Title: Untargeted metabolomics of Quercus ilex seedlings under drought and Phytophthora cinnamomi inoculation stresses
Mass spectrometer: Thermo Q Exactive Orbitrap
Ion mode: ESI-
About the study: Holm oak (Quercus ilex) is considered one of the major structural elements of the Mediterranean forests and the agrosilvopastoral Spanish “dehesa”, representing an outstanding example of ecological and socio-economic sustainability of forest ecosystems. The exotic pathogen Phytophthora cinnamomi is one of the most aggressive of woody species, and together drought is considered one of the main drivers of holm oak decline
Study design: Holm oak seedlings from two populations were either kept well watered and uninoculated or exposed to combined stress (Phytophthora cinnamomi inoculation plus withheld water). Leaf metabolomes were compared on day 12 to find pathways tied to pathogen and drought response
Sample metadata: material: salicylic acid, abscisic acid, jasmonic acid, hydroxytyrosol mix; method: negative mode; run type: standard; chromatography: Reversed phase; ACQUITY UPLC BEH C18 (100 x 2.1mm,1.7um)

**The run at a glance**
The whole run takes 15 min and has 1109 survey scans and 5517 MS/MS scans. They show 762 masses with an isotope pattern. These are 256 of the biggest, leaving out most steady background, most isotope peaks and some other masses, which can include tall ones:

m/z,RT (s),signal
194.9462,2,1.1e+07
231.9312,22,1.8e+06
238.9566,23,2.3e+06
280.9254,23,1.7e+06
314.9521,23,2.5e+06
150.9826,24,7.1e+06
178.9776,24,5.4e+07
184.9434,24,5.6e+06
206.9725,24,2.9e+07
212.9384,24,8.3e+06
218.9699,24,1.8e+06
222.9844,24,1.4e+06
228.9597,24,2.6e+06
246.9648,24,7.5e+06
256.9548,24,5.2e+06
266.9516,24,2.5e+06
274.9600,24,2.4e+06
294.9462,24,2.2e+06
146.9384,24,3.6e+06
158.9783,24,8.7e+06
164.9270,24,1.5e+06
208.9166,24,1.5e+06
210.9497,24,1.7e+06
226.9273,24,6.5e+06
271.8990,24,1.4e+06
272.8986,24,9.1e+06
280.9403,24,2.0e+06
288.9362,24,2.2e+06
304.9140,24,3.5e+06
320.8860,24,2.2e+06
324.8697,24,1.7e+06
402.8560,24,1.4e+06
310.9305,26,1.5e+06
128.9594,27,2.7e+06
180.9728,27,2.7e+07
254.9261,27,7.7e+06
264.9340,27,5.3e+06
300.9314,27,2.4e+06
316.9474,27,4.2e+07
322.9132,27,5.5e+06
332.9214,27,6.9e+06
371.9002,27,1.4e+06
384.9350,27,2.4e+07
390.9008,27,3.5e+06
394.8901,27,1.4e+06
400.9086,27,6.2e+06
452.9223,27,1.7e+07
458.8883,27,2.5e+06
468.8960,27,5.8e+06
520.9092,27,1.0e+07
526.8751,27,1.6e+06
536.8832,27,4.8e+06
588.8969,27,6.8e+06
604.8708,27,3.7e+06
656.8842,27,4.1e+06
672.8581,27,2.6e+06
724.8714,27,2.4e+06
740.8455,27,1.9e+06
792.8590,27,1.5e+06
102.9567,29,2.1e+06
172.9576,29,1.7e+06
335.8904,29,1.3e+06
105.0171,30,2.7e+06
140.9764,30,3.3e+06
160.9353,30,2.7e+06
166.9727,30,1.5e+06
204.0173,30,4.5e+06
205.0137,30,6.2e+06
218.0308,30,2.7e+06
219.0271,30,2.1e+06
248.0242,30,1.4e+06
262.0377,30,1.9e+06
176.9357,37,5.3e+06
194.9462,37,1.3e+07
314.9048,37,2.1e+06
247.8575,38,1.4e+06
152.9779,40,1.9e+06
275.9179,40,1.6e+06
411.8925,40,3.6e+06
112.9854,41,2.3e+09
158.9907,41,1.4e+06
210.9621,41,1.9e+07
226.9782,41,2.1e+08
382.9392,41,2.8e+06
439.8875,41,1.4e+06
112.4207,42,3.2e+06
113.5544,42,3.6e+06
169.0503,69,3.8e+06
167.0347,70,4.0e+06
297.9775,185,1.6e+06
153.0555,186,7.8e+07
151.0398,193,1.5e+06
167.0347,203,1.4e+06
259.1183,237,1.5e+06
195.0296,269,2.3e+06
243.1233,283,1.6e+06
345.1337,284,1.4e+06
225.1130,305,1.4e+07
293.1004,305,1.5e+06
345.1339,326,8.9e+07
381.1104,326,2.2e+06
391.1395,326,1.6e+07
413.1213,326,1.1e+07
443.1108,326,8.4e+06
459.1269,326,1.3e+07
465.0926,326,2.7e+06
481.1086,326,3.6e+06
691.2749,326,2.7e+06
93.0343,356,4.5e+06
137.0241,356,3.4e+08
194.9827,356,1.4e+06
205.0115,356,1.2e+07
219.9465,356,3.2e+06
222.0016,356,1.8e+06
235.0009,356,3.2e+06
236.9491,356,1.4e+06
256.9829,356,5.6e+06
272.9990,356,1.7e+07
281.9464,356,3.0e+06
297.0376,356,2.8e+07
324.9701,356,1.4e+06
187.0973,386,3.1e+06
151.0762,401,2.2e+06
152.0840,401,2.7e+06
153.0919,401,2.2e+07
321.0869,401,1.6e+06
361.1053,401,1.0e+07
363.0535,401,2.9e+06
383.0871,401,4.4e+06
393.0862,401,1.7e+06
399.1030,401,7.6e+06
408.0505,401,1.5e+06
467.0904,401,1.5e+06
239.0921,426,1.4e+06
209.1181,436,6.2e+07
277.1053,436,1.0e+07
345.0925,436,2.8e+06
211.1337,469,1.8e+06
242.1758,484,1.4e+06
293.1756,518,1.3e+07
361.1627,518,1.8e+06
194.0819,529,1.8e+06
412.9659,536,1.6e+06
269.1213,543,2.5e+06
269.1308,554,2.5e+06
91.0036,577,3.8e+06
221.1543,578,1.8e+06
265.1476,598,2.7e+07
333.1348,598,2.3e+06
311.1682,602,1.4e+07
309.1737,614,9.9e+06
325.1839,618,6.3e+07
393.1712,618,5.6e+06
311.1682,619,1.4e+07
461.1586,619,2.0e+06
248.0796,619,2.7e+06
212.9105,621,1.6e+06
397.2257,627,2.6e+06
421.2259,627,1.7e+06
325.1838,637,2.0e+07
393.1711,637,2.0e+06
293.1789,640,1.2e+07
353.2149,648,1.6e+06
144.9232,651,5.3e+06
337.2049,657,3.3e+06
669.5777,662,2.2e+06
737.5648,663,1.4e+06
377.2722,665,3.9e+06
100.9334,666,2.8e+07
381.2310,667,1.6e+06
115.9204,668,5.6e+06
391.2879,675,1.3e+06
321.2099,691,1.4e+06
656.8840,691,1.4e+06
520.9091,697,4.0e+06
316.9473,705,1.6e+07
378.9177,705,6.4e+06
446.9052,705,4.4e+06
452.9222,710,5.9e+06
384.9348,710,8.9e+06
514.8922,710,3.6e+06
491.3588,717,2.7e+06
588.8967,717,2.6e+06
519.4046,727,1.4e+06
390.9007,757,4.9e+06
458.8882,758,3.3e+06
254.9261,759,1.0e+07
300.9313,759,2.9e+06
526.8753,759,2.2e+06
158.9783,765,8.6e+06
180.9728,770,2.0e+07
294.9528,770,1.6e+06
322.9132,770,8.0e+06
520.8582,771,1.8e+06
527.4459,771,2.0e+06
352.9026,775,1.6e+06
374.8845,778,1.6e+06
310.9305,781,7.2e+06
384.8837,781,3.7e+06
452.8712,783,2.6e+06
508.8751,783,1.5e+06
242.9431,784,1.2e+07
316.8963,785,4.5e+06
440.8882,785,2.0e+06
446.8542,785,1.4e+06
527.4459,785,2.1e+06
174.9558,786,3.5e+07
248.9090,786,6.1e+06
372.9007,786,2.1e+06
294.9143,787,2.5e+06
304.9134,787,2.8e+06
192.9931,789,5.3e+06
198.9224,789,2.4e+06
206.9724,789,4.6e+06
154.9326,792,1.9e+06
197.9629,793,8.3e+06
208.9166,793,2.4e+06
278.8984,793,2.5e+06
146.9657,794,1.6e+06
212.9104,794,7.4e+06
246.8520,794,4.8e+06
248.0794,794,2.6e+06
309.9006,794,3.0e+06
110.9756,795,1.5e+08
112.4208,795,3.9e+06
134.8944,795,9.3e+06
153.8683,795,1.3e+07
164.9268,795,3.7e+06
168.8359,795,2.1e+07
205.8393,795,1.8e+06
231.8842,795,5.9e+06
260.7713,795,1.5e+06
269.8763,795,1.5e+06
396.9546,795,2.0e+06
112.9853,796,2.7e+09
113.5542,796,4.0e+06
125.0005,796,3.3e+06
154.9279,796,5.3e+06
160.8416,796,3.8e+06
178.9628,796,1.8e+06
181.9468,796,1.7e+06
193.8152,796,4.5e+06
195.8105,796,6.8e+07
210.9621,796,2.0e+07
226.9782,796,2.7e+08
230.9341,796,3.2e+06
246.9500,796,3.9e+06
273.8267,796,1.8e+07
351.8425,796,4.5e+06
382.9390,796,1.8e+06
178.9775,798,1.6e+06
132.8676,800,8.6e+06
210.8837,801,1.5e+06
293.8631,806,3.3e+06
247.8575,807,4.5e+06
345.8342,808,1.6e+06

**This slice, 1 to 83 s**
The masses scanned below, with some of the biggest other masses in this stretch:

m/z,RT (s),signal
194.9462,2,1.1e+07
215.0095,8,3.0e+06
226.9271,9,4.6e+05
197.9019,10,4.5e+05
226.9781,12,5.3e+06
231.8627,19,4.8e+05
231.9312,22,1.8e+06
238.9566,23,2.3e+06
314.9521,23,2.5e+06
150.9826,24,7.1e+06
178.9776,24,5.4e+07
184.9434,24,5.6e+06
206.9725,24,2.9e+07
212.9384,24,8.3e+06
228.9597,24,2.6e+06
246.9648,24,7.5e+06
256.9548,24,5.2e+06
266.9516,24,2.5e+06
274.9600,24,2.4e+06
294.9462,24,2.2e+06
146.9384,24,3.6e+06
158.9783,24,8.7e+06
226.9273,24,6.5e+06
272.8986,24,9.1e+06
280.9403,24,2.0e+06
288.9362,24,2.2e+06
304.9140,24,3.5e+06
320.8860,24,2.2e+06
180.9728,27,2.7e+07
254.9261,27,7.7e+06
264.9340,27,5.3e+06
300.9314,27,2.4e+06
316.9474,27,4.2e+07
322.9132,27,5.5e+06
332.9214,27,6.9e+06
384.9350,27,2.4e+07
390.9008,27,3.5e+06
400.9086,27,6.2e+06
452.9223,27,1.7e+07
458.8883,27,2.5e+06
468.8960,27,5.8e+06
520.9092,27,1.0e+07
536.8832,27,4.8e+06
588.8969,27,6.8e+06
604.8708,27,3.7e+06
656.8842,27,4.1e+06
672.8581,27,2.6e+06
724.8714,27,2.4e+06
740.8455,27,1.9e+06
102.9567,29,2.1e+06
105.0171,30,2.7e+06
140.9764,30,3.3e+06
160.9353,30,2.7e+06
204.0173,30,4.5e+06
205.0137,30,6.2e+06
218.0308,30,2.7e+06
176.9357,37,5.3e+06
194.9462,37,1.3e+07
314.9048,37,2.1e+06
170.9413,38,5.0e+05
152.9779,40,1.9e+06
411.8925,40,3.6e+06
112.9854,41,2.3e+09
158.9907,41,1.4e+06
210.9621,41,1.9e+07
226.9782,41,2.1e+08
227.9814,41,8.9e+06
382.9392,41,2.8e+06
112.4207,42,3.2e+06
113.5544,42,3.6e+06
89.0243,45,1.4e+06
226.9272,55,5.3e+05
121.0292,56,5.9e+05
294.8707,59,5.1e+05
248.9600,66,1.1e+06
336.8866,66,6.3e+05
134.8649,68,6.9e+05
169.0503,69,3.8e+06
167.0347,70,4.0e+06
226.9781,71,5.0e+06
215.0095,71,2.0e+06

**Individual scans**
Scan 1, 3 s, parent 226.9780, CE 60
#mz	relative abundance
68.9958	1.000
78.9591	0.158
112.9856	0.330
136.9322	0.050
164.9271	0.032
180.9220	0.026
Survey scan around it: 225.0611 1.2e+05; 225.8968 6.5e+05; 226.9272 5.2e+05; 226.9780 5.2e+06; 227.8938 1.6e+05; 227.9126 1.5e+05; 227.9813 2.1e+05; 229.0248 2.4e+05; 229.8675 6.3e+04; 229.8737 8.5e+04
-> Composition C4HF6O4-; not identified further. (p = 0.98) Likely class: Carboxylic acids and derivatives.

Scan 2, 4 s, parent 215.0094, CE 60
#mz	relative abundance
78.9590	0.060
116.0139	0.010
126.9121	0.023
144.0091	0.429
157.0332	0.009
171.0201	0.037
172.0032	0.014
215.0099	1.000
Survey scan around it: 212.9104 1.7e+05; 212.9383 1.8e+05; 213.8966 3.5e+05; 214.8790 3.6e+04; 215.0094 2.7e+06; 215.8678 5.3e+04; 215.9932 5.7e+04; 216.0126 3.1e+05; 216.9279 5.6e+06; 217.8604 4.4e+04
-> Likely formula C10H4N2O4 ([M-H]-, ion C10H3N2O4-). (p = 0.99).
Chance of each structure for C10H4N2O4 [M-H]-: 0.49 pyrrolo[3,4-f]isoindole-1,3,5,7-tetrone, O=c1[nH]c(=O)c2cc3c(=O)[nH]c(=O)c3cc12 | 0.11 pyrrolo[3,4-e]isoindole-1,3,6,8-tetrone, O=c1[nH]c(=O)c2c1ccc1c(=O)[nH]c(=O)c12 | 0.04 3,5-diiminofuro[3,4-f][2]benzofuran-1,7-dione, N=c1oc(=O)c2cc3c(=O)oc(=N)c3cc12 | 0.36 none of these

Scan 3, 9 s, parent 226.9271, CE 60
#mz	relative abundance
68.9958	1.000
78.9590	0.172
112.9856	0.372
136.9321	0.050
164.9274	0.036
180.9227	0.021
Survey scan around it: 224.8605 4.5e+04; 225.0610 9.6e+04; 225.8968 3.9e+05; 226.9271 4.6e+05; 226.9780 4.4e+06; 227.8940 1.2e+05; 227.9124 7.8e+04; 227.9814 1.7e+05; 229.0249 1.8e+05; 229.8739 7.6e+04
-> Likely inorganic or metal-containing ion. (p = 0.80) The spectrum may be mixed.

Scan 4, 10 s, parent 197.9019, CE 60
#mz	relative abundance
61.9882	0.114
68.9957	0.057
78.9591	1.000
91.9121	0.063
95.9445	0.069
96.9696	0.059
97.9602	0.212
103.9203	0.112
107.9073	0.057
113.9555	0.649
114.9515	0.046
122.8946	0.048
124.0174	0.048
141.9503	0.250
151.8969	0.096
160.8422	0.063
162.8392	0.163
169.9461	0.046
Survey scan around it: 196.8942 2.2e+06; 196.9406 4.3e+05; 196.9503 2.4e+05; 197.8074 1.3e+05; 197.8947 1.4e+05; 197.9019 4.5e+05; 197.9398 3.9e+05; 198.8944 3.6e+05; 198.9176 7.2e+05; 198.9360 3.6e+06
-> Likely inorganic or metal-containing ion. (p = 0.80) The spectrum may be mixed.

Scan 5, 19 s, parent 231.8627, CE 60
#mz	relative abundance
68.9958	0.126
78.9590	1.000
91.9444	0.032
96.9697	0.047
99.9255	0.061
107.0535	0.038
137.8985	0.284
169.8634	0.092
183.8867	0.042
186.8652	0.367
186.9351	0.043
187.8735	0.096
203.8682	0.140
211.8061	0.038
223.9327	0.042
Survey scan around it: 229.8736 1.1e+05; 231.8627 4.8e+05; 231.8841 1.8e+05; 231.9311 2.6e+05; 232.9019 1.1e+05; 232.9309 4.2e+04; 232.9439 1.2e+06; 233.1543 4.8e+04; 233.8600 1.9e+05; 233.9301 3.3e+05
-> Likely inorganic or metal-containing ion. (p = 0.80) The spectrum may be mixed.

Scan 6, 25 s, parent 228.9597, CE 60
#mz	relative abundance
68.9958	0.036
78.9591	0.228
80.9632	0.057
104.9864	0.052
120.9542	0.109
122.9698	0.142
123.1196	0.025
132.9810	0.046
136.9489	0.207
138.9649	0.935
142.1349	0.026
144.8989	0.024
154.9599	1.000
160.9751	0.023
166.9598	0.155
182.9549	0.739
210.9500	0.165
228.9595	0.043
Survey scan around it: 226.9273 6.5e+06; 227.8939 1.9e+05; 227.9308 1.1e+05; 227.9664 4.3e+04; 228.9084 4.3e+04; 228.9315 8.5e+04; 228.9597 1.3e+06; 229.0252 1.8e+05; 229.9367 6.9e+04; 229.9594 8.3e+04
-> Likely inorganic or metal-containing ion. (p = 0.80)

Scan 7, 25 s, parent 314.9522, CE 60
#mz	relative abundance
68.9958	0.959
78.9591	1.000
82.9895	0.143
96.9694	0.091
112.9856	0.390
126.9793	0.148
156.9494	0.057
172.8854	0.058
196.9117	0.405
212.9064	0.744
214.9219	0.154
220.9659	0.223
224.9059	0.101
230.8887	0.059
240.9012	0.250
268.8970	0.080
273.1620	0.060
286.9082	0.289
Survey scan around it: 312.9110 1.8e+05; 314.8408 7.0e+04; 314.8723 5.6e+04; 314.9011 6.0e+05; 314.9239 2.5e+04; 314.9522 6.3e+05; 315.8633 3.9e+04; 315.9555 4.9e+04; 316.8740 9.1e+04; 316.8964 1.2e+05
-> Likely inorganic or metal-containing ion. (p = 0.65) The spectrum may be mixed.

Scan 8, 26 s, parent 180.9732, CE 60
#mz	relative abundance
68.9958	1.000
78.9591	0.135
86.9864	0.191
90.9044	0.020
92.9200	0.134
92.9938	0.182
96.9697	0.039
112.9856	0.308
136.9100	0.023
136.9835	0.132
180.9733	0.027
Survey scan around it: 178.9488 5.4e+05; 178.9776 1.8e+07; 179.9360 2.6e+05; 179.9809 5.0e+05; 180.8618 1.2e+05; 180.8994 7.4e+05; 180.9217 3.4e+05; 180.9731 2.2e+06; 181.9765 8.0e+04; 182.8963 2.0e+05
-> Losses from the precursor: CO2 to 136.9835. [M-H+HCOONa]- of C2HF3O2, probably Trifluoroacetic acid, O=C(O)C(F)(F)F. (p = 0.74) Likely class: Carboxylic acids and derivatives. Another ion of the same compound would help confirm this.

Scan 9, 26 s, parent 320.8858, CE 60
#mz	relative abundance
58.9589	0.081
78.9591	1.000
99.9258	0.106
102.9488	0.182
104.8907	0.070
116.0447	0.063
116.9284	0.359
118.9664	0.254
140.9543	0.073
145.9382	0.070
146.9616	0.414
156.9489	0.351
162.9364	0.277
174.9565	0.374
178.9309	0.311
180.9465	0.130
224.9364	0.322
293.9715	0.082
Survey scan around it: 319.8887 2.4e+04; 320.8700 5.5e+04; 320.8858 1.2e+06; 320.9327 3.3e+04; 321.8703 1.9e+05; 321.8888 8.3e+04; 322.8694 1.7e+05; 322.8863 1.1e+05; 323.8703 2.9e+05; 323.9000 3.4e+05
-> Likely inorganic or metal-containing ion. (p = 0.65)

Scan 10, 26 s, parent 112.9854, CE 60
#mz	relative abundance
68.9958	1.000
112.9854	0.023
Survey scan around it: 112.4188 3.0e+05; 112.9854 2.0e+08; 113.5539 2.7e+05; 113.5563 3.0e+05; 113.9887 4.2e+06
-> Losses from the precursor: CO2 to 68.9958. [M-H]- of C2HF3O2, probably Trifluoroacetic acid, O=C(O)C(F)(F)F. (p = 0.77). Likely class: Carboxylic acids and derivatives. This scan alone may not settle the call.
Chance of each structure for C2HF3O2 [M-H]-: 0.77 Trifluoroacetic acid, O=C(O)C(F)(F)F | 0.23 none of these

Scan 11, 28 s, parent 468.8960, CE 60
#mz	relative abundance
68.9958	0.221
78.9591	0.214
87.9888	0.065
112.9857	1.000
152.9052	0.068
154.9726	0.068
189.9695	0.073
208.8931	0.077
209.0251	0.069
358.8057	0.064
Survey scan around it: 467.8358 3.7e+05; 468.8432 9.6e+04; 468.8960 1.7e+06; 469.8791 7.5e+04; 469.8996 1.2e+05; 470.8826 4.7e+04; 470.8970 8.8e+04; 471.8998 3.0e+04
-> Likely inorganic or metal-containing ion. (p = 0.65)

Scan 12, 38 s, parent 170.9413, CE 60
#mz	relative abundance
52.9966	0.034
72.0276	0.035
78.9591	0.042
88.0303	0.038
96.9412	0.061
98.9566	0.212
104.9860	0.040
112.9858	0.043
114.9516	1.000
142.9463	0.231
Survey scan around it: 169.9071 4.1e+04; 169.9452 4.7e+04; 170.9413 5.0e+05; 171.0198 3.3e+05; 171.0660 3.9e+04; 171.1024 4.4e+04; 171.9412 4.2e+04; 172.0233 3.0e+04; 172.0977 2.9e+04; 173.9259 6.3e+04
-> Likely inorganic or metal-containing ion. (p = 0.80)

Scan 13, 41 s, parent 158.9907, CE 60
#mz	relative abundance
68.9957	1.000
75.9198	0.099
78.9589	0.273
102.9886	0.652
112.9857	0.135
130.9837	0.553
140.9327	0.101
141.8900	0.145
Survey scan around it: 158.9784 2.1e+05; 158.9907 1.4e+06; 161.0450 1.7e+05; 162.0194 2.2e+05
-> Losses from the precursor: CH2O2 to 112.9857. Tentative composition C3H2F3O4-. Some main peaks are unassigned, so the spectrum may be mixed.

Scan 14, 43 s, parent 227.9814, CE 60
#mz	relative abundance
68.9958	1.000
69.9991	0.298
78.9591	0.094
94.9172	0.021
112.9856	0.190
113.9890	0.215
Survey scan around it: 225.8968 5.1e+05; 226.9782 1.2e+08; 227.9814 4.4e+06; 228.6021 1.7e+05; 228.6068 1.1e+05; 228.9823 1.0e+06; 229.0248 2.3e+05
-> Tentative composition C4HF6O4-. What was isolated is the M+1 isotope of that ion. (p = 0.83)

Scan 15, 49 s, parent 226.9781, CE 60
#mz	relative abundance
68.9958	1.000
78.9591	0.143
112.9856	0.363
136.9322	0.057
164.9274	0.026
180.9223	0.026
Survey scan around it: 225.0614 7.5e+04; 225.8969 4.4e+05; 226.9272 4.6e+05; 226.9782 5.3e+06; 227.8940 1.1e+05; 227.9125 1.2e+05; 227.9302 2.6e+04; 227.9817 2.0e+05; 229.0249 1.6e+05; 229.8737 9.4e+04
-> This mass peaks at the same time as that of scan 10, and the two masses fit one molecule, C2HF3O2, as [M-H]- there and [2M-H]- here. That would make the ion C4HF6O4-.

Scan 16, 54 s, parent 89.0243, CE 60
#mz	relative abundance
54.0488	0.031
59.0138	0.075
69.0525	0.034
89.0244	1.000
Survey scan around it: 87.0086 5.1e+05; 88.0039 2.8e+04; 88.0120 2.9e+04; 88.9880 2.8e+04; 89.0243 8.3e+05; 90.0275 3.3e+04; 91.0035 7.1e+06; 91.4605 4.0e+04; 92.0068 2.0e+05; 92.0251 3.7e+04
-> Likely formula C3H6O3 ([M-H]-, ion C3H5O3-). (p = 0.94).
Chance of each structure for C3H6O3 [M-H]-: 0.36 3-hydroxypropionic acid, O=C(O)CCO | 0.10 3-(hydroxymethyl)oxiran-2-ol, OCC1OC1O | 0.09 Methoxyacetic acid, COCC(=O)O | 0.45 none of these

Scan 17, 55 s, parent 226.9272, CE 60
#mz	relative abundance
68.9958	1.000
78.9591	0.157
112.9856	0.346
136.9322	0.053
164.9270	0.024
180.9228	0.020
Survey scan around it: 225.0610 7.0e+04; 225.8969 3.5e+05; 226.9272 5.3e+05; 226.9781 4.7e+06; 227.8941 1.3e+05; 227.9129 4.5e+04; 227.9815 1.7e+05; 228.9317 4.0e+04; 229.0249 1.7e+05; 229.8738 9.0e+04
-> Likely inorganic or metal-containing ion. (p = 0.80) The spectrum may be mixed.

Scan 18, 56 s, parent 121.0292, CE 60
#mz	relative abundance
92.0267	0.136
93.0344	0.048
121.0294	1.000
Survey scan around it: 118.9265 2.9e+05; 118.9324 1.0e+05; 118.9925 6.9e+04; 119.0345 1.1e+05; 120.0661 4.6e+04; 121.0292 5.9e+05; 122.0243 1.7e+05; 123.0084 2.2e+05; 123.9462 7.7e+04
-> Likely formula C7H6O2 ([M-H]-, ion C7H5O2-). (p = 1.00). Likely class: Organooxygen compounds.
Chance of each structure for C7H6O2 [M-H]-: 0.31 4-hydroxybenzaldehyde, O=Cc1ccc(O)cc1 | 0.15 3-Hydroxybenzaldehyde, O=Cc1cccc(O)c1 | 0.03 5-(hydroxymethylidene)cyclopenta-1,3-diene-1-carbaldehyde, O=CC1=CC=CC1=CO | 0.51 none of these

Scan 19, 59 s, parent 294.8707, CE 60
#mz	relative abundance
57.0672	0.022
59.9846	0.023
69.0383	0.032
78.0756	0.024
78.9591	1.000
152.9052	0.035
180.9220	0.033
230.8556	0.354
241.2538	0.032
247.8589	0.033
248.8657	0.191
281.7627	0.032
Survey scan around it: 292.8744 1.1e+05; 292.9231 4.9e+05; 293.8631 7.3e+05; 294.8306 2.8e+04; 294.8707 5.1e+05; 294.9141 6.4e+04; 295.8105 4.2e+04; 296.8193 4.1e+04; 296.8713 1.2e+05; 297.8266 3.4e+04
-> Likely inorganic or metal-containing ion. (p = 0.80)

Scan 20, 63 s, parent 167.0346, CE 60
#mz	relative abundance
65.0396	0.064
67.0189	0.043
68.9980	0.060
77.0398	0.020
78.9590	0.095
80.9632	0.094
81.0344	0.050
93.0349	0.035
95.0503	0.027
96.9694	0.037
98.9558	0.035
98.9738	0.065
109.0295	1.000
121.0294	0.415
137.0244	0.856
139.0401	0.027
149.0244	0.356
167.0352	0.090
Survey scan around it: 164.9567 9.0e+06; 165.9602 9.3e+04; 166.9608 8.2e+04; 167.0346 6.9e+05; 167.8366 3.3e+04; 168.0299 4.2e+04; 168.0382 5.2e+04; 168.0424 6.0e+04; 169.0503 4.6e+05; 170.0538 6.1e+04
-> Composition C8H7O4-; not identified further. (p = 1.00)

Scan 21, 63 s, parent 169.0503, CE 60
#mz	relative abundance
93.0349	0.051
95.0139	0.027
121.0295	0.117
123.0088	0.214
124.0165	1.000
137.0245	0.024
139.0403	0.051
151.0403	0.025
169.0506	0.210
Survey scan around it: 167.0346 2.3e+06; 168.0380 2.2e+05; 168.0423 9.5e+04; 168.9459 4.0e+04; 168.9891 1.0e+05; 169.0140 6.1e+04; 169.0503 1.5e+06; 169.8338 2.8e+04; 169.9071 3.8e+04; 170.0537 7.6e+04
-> Likely formula C8H10O4 ([M-H]-, ion C8H9O4-). (p = 0.97)

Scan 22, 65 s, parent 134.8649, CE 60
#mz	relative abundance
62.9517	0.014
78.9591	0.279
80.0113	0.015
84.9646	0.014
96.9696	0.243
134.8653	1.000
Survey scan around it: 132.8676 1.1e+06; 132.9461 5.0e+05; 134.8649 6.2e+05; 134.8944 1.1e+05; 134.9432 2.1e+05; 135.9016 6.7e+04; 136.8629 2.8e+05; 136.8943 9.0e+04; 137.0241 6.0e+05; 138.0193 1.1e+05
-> Likely inorganic or metal-containing ion. (p = 0.65)

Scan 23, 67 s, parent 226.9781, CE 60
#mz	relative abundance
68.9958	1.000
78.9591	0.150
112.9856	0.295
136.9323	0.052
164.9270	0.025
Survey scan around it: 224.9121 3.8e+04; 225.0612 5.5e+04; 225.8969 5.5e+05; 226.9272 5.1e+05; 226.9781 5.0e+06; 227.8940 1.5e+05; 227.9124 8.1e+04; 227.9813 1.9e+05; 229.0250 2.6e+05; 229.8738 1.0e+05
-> Composition C4HF6O4-; not identified further. (p = 0.98) Likely class: Carboxylic acids and derivatives.

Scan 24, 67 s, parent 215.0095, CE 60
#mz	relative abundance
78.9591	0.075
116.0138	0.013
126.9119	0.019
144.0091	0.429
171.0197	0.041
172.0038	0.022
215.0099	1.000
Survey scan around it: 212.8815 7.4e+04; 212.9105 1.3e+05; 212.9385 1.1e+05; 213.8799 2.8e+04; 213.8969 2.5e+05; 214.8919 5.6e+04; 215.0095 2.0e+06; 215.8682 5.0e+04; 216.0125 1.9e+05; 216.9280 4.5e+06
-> Likely formula C10H4N2O4 ([M-H]-, ion C10H3N2O4-). (p = 0.99).
Chance of each structure for C10H4N2O4 [M-H]-: 0.49 pyrrolo[3,4-f]isoindole-1,3,5,7-tetrone, O=c1[nH]c(=O)c2cc3c(=O)[nH]c(=O)c3cc12 | 0.11 pyrrolo[3,4-e]isoindole-1,3,6,8-tetrone, O=c1[nH]c(=O)c2c1ccc1c(=O)[nH]c(=O)c12 | 0.04 3,5-diiminofuro[3,4-f][2]benzofuran-1,7-dione, N=c1oc(=O)c2cc3c(=O)oc(=N)c3cc12 | 0.36 none of these

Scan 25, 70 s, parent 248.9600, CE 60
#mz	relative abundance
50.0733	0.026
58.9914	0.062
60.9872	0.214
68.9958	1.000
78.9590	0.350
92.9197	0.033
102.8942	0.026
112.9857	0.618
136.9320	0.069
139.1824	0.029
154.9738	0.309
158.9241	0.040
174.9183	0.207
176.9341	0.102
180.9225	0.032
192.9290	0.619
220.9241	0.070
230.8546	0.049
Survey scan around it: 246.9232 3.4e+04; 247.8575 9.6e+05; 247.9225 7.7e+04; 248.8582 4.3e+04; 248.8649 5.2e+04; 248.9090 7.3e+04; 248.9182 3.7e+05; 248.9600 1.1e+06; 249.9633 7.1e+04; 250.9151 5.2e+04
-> Composition C4F6NaO4-; not identified further. Another ion of the same compound would help confirm this. (p = 0.96)

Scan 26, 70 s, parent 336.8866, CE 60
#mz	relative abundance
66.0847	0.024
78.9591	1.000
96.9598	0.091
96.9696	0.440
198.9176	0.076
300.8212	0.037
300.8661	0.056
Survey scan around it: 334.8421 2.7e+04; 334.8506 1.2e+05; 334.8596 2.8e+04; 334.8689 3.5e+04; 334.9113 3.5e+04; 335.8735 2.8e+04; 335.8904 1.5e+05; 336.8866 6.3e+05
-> Likely inorganic or metal-containing ion. (p = 0.80)

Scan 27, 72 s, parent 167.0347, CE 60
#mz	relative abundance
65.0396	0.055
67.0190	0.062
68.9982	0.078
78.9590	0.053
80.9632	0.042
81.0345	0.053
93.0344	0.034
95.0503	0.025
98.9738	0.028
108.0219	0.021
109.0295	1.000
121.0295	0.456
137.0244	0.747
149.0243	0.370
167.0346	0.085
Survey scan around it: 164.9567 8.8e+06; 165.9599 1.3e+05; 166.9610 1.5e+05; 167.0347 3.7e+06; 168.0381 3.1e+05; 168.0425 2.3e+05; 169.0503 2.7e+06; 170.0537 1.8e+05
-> Assigned product ions: 149.0243 C8H5O3-, 137.0244 C7H5O3-, 121.0295 C7H5O2-, 109.0295 C6H5O2-, 68.9982 C3HO2-, 67.0190 C4H3O-. Composition C8H7O4-; not identified further. (p = 1.00)

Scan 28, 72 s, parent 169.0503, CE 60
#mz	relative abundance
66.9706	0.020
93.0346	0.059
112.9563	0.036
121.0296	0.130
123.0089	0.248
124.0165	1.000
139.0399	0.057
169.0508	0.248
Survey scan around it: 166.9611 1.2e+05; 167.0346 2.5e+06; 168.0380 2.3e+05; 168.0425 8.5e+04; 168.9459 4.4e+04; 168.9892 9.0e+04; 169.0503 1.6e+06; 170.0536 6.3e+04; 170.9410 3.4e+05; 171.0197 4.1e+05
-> Likely formula C8H10O4 ([M-H]-, ion C8H9O4-). (p = 0.98)

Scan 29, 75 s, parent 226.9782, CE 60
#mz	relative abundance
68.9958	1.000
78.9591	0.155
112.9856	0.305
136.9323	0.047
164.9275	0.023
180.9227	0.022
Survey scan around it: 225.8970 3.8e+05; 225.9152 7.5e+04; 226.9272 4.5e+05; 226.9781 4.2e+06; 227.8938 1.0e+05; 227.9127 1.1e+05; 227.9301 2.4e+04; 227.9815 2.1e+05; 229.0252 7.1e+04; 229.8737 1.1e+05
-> Composition C4HF6O4-; not identified further. (p = 0.98) Likely class: Carboxylic acids and derivatives.

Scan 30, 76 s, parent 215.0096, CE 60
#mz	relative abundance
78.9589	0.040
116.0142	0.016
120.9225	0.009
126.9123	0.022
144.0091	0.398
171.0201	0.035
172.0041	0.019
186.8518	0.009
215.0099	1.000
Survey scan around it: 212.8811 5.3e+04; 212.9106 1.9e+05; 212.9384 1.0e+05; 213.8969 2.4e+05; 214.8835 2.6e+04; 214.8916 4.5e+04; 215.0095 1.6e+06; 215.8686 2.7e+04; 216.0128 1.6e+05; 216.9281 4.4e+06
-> Likely formula C10H4N2O4 ([M-H]-, ion C10H3N2O4-). (p = 0.99).
Chance of each structure for C10H4N2O4 [M-H]-: 0.49 pyrrolo[3,4-f]isoindole-1,3,5,7-tetrone, O=c1[nH]c(=O)c2cc3c(=O)[nH]c(=O)c3cc12 | 0.11 pyrrolo[3,4-e]isoindole-1,3,6,8-tetrone, O=c1[nH]c(=O)c2c1ccc1c(=O)[nH]c(=O)c12 | 0.04 3,5-diiminofuro[3,4-f][2]benzofuran-1,7-dione, N=c1oc(=O)c2cc3c(=O)oc(=N)c3cc12 | 0.36 none of these

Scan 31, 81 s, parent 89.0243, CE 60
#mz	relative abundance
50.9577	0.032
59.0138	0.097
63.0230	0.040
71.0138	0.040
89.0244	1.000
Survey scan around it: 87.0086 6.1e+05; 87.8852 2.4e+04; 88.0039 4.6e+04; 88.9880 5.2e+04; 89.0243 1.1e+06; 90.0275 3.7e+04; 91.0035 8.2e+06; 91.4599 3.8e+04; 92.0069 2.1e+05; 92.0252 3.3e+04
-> Assigned ions: 71.0138 C3H3O2-, 59.0138 C2H3O2-. Likely formula C3H6O3 ([M-H]-, ion C3H5O3-). (p = 0.92)

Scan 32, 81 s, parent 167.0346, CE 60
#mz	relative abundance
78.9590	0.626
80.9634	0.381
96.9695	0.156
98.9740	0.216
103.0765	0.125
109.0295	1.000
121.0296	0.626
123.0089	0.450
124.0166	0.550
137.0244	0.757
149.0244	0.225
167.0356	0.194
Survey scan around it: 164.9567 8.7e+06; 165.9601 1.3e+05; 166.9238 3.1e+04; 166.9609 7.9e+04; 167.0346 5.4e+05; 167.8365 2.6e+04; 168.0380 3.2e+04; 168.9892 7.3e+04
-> Composition C8H7O4-; not identified further. (p = 1.00)

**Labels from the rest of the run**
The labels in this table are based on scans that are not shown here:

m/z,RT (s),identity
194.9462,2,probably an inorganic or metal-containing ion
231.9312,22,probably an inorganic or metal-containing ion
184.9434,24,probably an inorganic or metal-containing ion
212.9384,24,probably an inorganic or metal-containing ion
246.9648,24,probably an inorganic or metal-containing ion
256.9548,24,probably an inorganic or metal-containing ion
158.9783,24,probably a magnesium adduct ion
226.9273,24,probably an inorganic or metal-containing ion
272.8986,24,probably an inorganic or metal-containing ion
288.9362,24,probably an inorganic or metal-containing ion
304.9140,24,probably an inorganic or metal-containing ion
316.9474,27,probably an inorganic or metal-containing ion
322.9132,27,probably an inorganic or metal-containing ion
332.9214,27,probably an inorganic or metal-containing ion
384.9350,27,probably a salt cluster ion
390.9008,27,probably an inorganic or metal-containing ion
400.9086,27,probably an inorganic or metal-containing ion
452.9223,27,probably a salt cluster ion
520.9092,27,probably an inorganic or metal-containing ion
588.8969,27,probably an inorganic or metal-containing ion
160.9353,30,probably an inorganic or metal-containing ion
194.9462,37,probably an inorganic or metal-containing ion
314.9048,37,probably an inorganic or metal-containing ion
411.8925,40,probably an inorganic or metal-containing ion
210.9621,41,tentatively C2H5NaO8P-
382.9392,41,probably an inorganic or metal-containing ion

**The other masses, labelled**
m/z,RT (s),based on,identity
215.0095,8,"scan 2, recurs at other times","probably C10H4N2O4 [M-H]- (perhaps background, or a peak's tail)"
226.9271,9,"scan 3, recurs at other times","probably an inorganic or metal-containing ion (perhaps background, or a peak's tail)"
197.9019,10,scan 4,probably an inorganic or metal-containing ion
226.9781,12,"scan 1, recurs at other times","C4HF6O4- (perhaps background, or a peak's tail)"
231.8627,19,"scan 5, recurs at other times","probably an inorganic or metal-containing ion (perhaps background, or a peak's tail)"
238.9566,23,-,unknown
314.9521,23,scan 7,probably an inorganic or metal-containing ion
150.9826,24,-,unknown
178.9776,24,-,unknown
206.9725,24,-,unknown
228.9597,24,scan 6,probably an inorganic or metal-containing ion
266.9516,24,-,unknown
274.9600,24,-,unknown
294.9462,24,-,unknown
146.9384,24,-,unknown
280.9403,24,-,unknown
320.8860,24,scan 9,probably an inorganic or metal-containing ion
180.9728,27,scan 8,"likely Trifluoroacetic acid, C2HF3O2 [M-H+HCOONa]-, usually a lab contaminant"
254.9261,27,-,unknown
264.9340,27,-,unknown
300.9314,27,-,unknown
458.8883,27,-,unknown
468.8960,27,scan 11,probably an inorganic or metal-containing ion
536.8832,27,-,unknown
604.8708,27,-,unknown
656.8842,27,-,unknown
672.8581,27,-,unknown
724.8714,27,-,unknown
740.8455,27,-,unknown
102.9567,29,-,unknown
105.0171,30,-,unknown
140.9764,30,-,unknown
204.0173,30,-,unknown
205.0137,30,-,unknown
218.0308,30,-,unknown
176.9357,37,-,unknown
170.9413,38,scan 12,probably an inorganic or metal-containing ion
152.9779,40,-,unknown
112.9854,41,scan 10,"likely Trifluoroacetic acid, C2HF3O2 [M-H]-, usually a lab contaminant"
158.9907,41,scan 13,tentatively C3H2F3O4- (the spectrum may be mixed)
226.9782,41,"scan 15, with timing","probably [2M-H]- of the molecule that gives 112.9854 (likely Trifluoroacetic acid), usually a lab contaminant"
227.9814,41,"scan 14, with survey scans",probably an isotope peak of 226.9782
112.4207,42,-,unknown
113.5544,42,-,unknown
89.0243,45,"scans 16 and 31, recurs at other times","probably C3H6O3 [M-H]- (perhaps background, or a peak's tail)"
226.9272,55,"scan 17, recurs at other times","probably an inorganic or metal-containing ion (perhaps background, or a peak's tail)"
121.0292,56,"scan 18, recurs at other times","probably C7H6O2 [M-H]- (perhaps background, or a peak's tail)"
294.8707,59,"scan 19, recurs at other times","probably an inorganic or metal-containing ion (perhaps background, or a peak's tail)"
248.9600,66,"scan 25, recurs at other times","probably C4F6NaO4- (perhaps background, or a peak's tail)"
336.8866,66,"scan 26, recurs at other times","probably an inorganic or metal-containing ion (perhaps background, or a peak's tail)"
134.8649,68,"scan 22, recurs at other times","probably an inorganic or metal-containing ion (perhaps background, or a peak's tail)"
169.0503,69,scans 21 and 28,probably C8H10O4 [M-H]-
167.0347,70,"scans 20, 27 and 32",C8H7O4-
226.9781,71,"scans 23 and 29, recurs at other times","C4HF6O4- (perhaps background, or a peak's tail)"
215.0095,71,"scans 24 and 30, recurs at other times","probably C10H4N2O4 [M-H]- (perhaps background, or a peak's tail)"

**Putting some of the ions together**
- At 41 s, 2 masses probably come from one molecule, likely Trifluoroacetic acid (C2HF3O2), usually a lab contaminant: 112.9854 [M-H]- and 226.9782 [2M-H]-.